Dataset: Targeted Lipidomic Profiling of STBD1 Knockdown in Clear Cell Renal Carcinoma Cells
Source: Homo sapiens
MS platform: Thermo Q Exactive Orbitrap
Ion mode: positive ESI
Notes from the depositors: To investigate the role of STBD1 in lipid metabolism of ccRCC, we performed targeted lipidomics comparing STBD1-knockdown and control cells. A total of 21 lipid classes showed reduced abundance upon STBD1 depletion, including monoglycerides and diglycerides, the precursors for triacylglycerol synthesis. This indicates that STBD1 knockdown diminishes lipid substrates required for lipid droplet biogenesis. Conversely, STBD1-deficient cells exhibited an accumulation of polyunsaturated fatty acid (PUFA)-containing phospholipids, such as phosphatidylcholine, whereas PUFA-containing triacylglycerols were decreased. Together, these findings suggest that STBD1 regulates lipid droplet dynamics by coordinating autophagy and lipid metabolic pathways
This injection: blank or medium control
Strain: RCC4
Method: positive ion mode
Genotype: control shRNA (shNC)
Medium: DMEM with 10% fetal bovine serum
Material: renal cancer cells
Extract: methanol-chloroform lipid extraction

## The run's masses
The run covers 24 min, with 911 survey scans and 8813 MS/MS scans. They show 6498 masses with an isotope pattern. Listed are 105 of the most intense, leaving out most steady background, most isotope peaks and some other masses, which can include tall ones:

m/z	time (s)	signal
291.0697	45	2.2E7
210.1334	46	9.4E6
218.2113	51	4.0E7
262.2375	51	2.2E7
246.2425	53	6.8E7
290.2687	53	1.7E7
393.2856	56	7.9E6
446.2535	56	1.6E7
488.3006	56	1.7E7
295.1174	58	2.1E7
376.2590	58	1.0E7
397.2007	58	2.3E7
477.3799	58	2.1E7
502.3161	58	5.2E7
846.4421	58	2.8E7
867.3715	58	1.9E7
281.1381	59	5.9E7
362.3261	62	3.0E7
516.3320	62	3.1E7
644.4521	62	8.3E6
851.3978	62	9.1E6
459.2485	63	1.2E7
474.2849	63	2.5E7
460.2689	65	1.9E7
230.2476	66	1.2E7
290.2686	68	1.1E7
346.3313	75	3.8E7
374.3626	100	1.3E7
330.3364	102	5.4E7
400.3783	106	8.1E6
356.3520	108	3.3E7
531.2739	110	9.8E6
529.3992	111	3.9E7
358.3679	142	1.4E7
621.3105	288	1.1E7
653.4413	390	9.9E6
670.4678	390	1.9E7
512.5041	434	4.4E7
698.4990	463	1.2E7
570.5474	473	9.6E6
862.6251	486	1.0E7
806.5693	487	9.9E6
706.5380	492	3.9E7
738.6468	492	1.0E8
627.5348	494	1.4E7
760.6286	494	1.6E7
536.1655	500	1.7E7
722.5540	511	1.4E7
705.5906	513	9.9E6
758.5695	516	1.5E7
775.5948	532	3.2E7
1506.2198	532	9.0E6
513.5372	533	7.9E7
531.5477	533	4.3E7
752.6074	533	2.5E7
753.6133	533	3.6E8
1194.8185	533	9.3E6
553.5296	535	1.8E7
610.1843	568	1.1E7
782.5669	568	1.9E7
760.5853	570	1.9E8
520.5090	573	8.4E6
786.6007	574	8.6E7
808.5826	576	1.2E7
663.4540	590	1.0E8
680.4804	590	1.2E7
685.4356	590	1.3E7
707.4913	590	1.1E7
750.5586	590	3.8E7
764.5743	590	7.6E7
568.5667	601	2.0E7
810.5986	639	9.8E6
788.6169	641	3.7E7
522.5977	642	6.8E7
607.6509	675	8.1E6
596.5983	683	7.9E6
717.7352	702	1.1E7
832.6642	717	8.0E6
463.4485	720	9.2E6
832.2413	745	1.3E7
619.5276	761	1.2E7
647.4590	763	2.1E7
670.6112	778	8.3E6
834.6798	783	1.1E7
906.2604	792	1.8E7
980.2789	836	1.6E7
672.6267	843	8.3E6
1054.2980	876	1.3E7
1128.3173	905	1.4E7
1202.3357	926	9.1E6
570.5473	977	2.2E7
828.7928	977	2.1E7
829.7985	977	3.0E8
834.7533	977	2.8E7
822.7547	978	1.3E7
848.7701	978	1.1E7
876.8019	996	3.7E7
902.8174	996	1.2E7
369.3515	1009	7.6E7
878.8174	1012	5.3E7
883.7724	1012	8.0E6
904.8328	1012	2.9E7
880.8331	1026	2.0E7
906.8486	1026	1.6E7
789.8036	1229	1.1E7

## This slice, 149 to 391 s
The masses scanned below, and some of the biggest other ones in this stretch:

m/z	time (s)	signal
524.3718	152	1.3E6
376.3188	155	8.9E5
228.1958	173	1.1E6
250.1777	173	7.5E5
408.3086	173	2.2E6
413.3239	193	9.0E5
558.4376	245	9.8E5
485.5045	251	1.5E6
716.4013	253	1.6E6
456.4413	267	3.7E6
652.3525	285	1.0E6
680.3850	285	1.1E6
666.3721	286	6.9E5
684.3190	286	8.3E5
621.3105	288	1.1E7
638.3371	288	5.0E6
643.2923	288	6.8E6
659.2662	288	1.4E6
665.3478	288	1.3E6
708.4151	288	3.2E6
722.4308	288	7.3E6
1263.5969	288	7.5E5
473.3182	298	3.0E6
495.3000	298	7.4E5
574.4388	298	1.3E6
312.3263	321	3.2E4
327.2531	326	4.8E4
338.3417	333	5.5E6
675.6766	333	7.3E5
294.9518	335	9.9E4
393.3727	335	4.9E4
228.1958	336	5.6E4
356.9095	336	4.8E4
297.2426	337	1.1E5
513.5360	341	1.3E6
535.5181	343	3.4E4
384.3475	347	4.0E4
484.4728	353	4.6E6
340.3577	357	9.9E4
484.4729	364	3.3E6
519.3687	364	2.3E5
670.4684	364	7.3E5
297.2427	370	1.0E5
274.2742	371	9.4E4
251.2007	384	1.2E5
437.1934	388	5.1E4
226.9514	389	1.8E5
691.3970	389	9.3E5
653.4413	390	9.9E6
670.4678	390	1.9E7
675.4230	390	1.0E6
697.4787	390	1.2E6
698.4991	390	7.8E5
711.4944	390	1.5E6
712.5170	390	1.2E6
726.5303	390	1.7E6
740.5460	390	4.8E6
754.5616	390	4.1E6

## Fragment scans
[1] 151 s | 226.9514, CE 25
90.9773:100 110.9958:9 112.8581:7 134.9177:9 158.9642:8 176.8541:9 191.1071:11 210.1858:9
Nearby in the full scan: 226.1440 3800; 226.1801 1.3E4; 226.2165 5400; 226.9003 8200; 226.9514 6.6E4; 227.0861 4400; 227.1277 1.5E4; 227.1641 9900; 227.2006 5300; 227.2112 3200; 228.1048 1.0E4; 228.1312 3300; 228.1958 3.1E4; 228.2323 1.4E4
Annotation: Reads as salt cluster ion.

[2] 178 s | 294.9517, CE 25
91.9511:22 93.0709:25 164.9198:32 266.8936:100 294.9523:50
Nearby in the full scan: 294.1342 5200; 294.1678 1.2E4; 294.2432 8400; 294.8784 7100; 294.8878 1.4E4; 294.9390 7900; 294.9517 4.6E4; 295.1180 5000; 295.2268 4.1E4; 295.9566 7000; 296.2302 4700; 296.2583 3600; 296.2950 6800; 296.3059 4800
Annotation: Reads as inorganic or metal-containing ion. The spectrum may be mixed.

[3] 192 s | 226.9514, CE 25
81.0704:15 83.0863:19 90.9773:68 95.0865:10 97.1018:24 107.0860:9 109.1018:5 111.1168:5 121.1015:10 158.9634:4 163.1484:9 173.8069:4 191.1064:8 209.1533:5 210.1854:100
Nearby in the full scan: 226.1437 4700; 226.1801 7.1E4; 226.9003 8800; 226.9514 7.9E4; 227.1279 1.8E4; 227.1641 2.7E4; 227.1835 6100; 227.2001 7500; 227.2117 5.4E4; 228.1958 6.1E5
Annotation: Reads as salt cluster ion. This scan alone may not settle the call. The spectrum may be mixed.

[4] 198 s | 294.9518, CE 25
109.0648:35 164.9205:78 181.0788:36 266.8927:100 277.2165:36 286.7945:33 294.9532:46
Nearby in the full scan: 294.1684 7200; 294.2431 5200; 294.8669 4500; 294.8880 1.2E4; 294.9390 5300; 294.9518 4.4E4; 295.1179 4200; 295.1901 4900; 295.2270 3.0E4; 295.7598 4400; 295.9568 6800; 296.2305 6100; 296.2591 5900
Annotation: Reads as inorganic or metal-containing ion. This scan alone may not settle the call. The spectrum may be mixed.

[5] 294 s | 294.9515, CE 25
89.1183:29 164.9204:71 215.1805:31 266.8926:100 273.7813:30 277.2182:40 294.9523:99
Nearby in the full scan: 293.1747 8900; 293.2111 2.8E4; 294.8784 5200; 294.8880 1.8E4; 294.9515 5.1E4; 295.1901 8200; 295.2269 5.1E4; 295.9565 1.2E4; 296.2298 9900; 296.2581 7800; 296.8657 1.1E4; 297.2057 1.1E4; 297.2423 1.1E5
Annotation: Reads as inorganic or metal-containing ion. This scan alone may not settle the call. The spectrum may be mixed.

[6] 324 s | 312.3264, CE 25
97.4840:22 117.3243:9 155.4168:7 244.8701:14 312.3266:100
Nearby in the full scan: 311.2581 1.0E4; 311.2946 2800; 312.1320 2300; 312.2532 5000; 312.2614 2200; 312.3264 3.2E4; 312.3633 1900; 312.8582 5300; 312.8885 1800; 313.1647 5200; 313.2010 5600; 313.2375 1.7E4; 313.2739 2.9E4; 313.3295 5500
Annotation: Best ion formula, uncertain: C20H42NO+. Possibly formed in the source.

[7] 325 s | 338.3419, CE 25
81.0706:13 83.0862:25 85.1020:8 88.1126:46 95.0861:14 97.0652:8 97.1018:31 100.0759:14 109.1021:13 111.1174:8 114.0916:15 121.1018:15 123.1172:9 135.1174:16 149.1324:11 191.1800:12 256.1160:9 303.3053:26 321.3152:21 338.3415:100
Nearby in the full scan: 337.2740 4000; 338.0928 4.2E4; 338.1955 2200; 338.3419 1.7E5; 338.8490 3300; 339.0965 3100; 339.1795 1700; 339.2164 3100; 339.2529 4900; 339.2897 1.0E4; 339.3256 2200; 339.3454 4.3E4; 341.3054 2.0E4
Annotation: Ion C22H44NO+; neutral C22H43NO, RDBE 2; structure open.
Annotated peaks: 81.0706 C6H9+ | 83.0862 C6H11+ | 85.1020 C6H13+ | 88.1126 C5H14N+ | 95.0861 C7H11+ | 97.0652 C6H9O+ | 97.1018 C7H13+ | 100.0759 C5H10NO+ | 109.1021 C8H13+ | 111.1174 C8H15+ | 114.0916 C6H12NO+ | 121.1018 C9H13+ | 123.1172 C9H15+ | 135.1174 C10H15+ | 149.1324 C11H17+ | 303.3053 C22H39+ (loss of H2O + NH3) | 338.3415 C22H44NO+ precursor

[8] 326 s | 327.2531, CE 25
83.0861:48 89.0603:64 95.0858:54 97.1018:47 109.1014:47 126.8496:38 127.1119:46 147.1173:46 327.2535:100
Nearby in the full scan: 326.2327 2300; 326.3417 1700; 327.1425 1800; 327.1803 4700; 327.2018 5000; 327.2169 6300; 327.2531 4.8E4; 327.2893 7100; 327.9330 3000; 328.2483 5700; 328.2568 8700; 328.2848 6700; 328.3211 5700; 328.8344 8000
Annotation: Composition C19H35O4+; not identified further.
Annotated peaks: 83.0861 C6H11+ | 95.0858 C7H11+ | 97.1018 C7H13+ | 109.1014 C8H13+ | 127.1119 C8H15O+ | 147.1173 C11H15+ | 327.2535 C19H35O4+ precursor

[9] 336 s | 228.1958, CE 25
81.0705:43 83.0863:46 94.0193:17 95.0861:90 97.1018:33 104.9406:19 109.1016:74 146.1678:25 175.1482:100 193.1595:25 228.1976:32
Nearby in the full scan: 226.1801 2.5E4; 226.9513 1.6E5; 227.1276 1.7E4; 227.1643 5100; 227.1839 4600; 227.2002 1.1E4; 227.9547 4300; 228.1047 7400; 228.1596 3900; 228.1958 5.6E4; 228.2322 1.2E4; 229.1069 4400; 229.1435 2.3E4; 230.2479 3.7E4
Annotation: Composition C13H26NO2+; not identified further.
Annotated peaks: 81.0705 C6H9+ | 83.0863 C6H11+ | 95.0861 C7H11+ | 97.1018 C7H13+ | 109.1016 C8H13+ | 175.1482 C13H19+ (loss of 2 H2O + NH3) | 193.1595 C13H21O+ (loss of H2O + NH3) | 228.1976 C13H26NO2+ precursor

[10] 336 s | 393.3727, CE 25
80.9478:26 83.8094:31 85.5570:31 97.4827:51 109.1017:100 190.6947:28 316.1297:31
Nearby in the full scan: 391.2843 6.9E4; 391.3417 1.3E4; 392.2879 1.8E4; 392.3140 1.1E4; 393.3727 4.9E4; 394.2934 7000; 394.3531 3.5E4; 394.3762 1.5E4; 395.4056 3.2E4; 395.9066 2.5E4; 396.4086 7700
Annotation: Best ion formula, uncertain: C26H49O2+. Some main peaks are unassigned, so the spectrum may be mixed.

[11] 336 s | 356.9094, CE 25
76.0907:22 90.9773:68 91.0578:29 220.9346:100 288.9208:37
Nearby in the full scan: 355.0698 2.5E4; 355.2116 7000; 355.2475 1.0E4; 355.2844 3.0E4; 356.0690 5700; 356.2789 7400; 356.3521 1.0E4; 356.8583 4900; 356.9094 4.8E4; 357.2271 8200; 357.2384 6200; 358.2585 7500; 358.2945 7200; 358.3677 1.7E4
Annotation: Reads as inorganic or metal-containing ion.

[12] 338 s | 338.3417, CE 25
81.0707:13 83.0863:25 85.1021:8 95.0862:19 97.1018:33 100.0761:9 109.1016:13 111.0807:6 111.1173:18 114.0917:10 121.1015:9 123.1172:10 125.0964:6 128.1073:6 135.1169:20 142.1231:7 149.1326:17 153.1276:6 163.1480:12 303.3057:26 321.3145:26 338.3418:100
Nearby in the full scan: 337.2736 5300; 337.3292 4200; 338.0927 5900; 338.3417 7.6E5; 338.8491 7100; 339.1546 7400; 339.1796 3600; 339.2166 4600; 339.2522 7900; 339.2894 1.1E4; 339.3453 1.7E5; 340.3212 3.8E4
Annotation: C22H44NO+; most likely C22H43NO as [M+H]+. No structure assigned. Class: Fatty Acyls.
Annotated peaks: 81.0707 C6H9+ | 83.0863 C6H11+ | 85.1021 C6H13+ | 95.0862 C7H11+ | 97.1018 C7H13+ | 100.0761 C5H10NO+ | 109.1016 C8H13+ | 111.0807 C7H11O+ | 111.1173 C8H15+ | 114.0917 C6H12NO+ | 121.1015 C9H13+ | 123.1172 C9H15+ | 125.0964 C8H13O+ | 128.1073 C7H14NO+ | 135.1169 C10H15+ | 142.1231 C8H16NO+ | 149.1326 C11H17+ | 153.1276 C10H17O+ | 303.3057 C22H39+ (loss of H2O + NH3) | 338.3418 C22H44NO+ precursor

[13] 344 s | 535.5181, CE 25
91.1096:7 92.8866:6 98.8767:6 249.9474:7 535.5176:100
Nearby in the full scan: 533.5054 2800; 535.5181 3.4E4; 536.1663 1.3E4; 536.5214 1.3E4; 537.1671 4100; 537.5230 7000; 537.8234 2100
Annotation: Reads as inorganic or metal-containing ion.

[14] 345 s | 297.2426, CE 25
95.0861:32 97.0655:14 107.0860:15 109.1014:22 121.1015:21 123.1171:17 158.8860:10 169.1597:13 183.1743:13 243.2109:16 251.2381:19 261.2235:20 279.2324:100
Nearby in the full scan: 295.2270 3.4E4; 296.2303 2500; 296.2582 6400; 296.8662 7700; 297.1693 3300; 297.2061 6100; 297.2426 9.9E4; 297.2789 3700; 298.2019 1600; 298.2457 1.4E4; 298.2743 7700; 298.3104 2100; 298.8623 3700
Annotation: Composition C18H33O3+; not identified further.
Annotated peaks: 95.0861 C7H11+ | 97.0655 C6H9O+ | 107.0860 C8H11+ | 109.1014 C8H13+ | 121.1015 C9H13+ | 123.1171 C9H15+ | 169.1597 C11H21O+ | 251.2381 C17H31O+ (loss of CH2O2) | 261.2235 C18H29O+ (loss of 2 H2O) | 279.2324 C18H31O2+ (loss of H2O)

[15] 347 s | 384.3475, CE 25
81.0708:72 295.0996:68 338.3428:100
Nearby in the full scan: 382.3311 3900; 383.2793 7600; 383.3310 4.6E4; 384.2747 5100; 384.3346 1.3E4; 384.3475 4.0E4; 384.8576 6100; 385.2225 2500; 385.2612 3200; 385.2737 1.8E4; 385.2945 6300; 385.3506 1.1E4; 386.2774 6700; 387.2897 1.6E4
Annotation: Composition C23H46NO3+; not identified further.
Annotated peaks: 81.0708 C6H9+ | 338.3428 C22H44NO+ (loss of CH2O2)

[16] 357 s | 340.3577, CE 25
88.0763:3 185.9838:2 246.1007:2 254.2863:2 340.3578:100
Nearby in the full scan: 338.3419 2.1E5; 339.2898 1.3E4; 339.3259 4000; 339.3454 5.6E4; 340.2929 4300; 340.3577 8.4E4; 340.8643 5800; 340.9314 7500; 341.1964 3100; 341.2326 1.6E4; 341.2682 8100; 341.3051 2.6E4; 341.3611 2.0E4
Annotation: Composition C22H46NO+; not identified further.
Annotated peaks: 88.0763 C4H10NO+ | 254.2863 C17H36N+ (loss of C5H10O) | 340.3578 C22H46NO+ precursor
Ranked candidates for C22H45NO [M+H]+: Docosanamide, CCCCCCCCCCCCCCCCCCCCCC(N)=O: 0.27 | 4-octadecylmorpholine, CCCCCCCCCCCCCCCCCCN1CCOCC1: 0.04 | other: 0.69

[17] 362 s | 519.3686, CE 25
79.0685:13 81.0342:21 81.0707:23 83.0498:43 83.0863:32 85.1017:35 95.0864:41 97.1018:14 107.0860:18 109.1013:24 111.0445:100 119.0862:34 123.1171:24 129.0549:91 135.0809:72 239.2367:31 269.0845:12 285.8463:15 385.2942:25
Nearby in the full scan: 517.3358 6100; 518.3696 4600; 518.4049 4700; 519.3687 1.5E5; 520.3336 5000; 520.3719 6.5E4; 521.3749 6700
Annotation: Best ion formula, uncertain: C31H51O6+.
Annotated peaks: 81.0342 C5H5O+ | 81.0707 C6H9+ | 83.0498 C5H7O+ | 83.0863 C6H11+ | 85.1017 C6H13+ | 95.0864 C7H11+ | 97.1018 C7H13+ | 107.0860 C8H11+ | 109.1013 C8H13+ | 111.0445 C6H7O2+ | 119.0862 C9H11+ | 123.1171 C9H15+ | 129.0549 C6H9O3+ | 135.0809 C9H11O+

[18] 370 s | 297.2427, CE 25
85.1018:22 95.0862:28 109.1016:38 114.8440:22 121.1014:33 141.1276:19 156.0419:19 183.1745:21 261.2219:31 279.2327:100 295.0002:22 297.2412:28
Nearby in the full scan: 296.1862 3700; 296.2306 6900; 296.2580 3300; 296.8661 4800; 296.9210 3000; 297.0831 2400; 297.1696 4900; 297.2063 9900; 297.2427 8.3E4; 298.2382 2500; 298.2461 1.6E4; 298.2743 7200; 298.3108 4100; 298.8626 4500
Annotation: Composition C18H33O3+; not identified further.
Annotated peaks: 85.1018 C6H13+ | 95.0862 C7H11+ | 109.1016 C8H13+ | 121.1014 C9H13+ | 141.1276 C9H17O+ | 183.1745 C12H23O+ | 261.2219 C18H29O+ (loss of 2 H2O) | 279.2327 C18H31O2+ (loss of H2O) | 297.2412 C18H33O3+ precursor

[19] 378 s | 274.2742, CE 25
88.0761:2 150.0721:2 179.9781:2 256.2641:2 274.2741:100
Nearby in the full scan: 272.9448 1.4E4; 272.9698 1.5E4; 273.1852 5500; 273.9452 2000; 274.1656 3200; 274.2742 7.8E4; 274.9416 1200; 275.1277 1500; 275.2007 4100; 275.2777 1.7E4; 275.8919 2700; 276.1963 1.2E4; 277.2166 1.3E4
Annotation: Composition C16H36NO2+; not identified further.
Annotated peaks: 88.0761 C4H10NO+ | 256.2641 C16H34NO+ (loss of H2O) | 274.2741 C16H36NO2+ precursor

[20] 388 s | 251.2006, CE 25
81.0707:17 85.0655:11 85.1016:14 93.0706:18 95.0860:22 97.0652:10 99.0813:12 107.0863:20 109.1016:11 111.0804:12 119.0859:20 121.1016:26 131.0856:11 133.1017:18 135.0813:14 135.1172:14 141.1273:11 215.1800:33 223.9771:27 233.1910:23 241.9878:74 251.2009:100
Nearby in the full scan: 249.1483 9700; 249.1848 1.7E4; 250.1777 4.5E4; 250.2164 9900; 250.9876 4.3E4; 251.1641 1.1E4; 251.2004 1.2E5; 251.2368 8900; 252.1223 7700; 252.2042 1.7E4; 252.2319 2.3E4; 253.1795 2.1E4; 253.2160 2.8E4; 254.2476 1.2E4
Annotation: Composition C16H27O2+; not identified further.
Annotated peaks: 81.0707 C6H9+ | 85.0655 C5H9O+ | 85.1016 C6H13+ | 93.0706 C7H9+ | 95.0860 C7H11+ | 97.0652 C6H9O+ | 99.0813 C6H11O+ | 107.0863 C8H11+ | 109.1016 C8H13+ | 111.0804 C7H11O+ | 119.0859 C9H11+ | 121.1016 C9H13+ | 131.0856 C10H11+ | 133.1017 C10H13+ | 135.0813 C9H11O+ | 135.1172 C10H15+ | 141.1273 C9H17O+ | 215.1800 C16H23+ (loss of 2 H2O) | 233.1910 C16H25O+ (loss of H2O) | 251.2009 C16H27O2+ precursor

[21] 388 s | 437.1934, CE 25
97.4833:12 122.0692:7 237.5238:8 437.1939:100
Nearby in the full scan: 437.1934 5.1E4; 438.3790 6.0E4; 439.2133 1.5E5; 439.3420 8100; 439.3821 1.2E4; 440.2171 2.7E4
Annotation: Best ion formula, uncertain: C24H30NaO6+. Another ion of the same compound would help confirm this.

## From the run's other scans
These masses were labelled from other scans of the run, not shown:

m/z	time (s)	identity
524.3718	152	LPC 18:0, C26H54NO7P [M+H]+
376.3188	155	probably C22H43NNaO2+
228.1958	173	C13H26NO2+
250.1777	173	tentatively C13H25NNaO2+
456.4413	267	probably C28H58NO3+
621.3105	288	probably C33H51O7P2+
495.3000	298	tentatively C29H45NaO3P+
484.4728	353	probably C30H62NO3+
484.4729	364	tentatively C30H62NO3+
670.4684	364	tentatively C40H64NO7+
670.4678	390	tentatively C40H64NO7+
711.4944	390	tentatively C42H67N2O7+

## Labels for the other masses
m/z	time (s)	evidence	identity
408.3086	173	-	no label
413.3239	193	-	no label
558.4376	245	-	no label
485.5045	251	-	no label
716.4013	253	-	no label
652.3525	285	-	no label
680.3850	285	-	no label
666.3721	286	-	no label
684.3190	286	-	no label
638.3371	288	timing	probably [M+NH4]+ of the molecule that gives 621.3105 (C33H50O7P2)
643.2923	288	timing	probably [M+Na]+ of the molecule that gives 621.3105 (C33H50O7P2)
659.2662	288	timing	probably [M+K]+ of the molecule that gives 621.3105 (C33H50O7P2)
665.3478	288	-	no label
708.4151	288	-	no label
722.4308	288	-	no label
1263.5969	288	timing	probably [2M+Na]+ of the molecule that gives 621.3105 (C33H50O7P2)
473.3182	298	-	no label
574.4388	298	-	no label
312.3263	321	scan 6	tentatively C20H42NO+
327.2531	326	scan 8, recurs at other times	C19H35O4+ (perhaps background, or a peak's tail)
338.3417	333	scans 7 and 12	probably C22H43NO [M+H]+
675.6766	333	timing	probably [2M+H]+ of the molecule that gives 338.3417 (C22H43NO)
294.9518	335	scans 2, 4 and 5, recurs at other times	probably an inorganic or metal-containing ion (perhaps background, or a peak's tail)
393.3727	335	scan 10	tentatively C26H49O2+ (the spectrum may be mixed)
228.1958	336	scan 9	C13H26NO2+
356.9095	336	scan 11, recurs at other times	probably an inorganic or metal-containing ion (perhaps background, or a peak's tail)
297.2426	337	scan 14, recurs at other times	C18H33O3+ (perhaps background, or a peak's tail)
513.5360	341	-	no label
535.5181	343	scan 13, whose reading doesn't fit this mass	no label
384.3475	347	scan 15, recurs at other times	C23H46NO3+ (perhaps background, or a peak's tail)
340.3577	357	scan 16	C22H46NO+
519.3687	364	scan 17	tentatively C31H51O6+
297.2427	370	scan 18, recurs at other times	C18H33O3+ (perhaps background, or a peak's tail)
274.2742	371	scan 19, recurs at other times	C16H36NO2+ (perhaps background, or a peak's tail)
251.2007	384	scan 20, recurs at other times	C16H27O2+ (perhaps background, or a peak's tail)
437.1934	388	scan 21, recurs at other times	tentatively C24H30NaO6+ (perhaps background, or a peak's tail)
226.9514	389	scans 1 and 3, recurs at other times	probably a salt cluster ion (perhaps background, or a peak's tail)
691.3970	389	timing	probably [M+K]+ of the molecule that gives 670.4678 (tentatively C40H60O7)
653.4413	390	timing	probably [M+H]+ of the molecule that gives 670.4678 (tentatively C40H60O7)
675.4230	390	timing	probably [M+Na]+ of the molecule that gives 670.4678 (tentatively C40H60O7)
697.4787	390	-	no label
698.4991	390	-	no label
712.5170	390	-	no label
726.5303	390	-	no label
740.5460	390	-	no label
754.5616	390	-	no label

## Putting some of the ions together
- At 288 s, 5 masses probably come from one molecule, C33H50O7P2: 621.3105 [M+H]+, 643.2923 [M+Na]+, 638.3371 [M+NH4]+, 659.2662 [M+K]+ and 1263.5969 [2M+Na]+.
- At 333 s, 2 masses probably come from one molecule, C22H43NO: 338.3417 [M+H]+ and 675.6766 [2M+H]+.
- At 390 s, 4 masses probably come from one molecule, C40H60O7: 670.4678 [M+NH4]+, 653.4413 [M+H]+, 675.4230 [M+Na]+ and 691.3970 [M+K]+.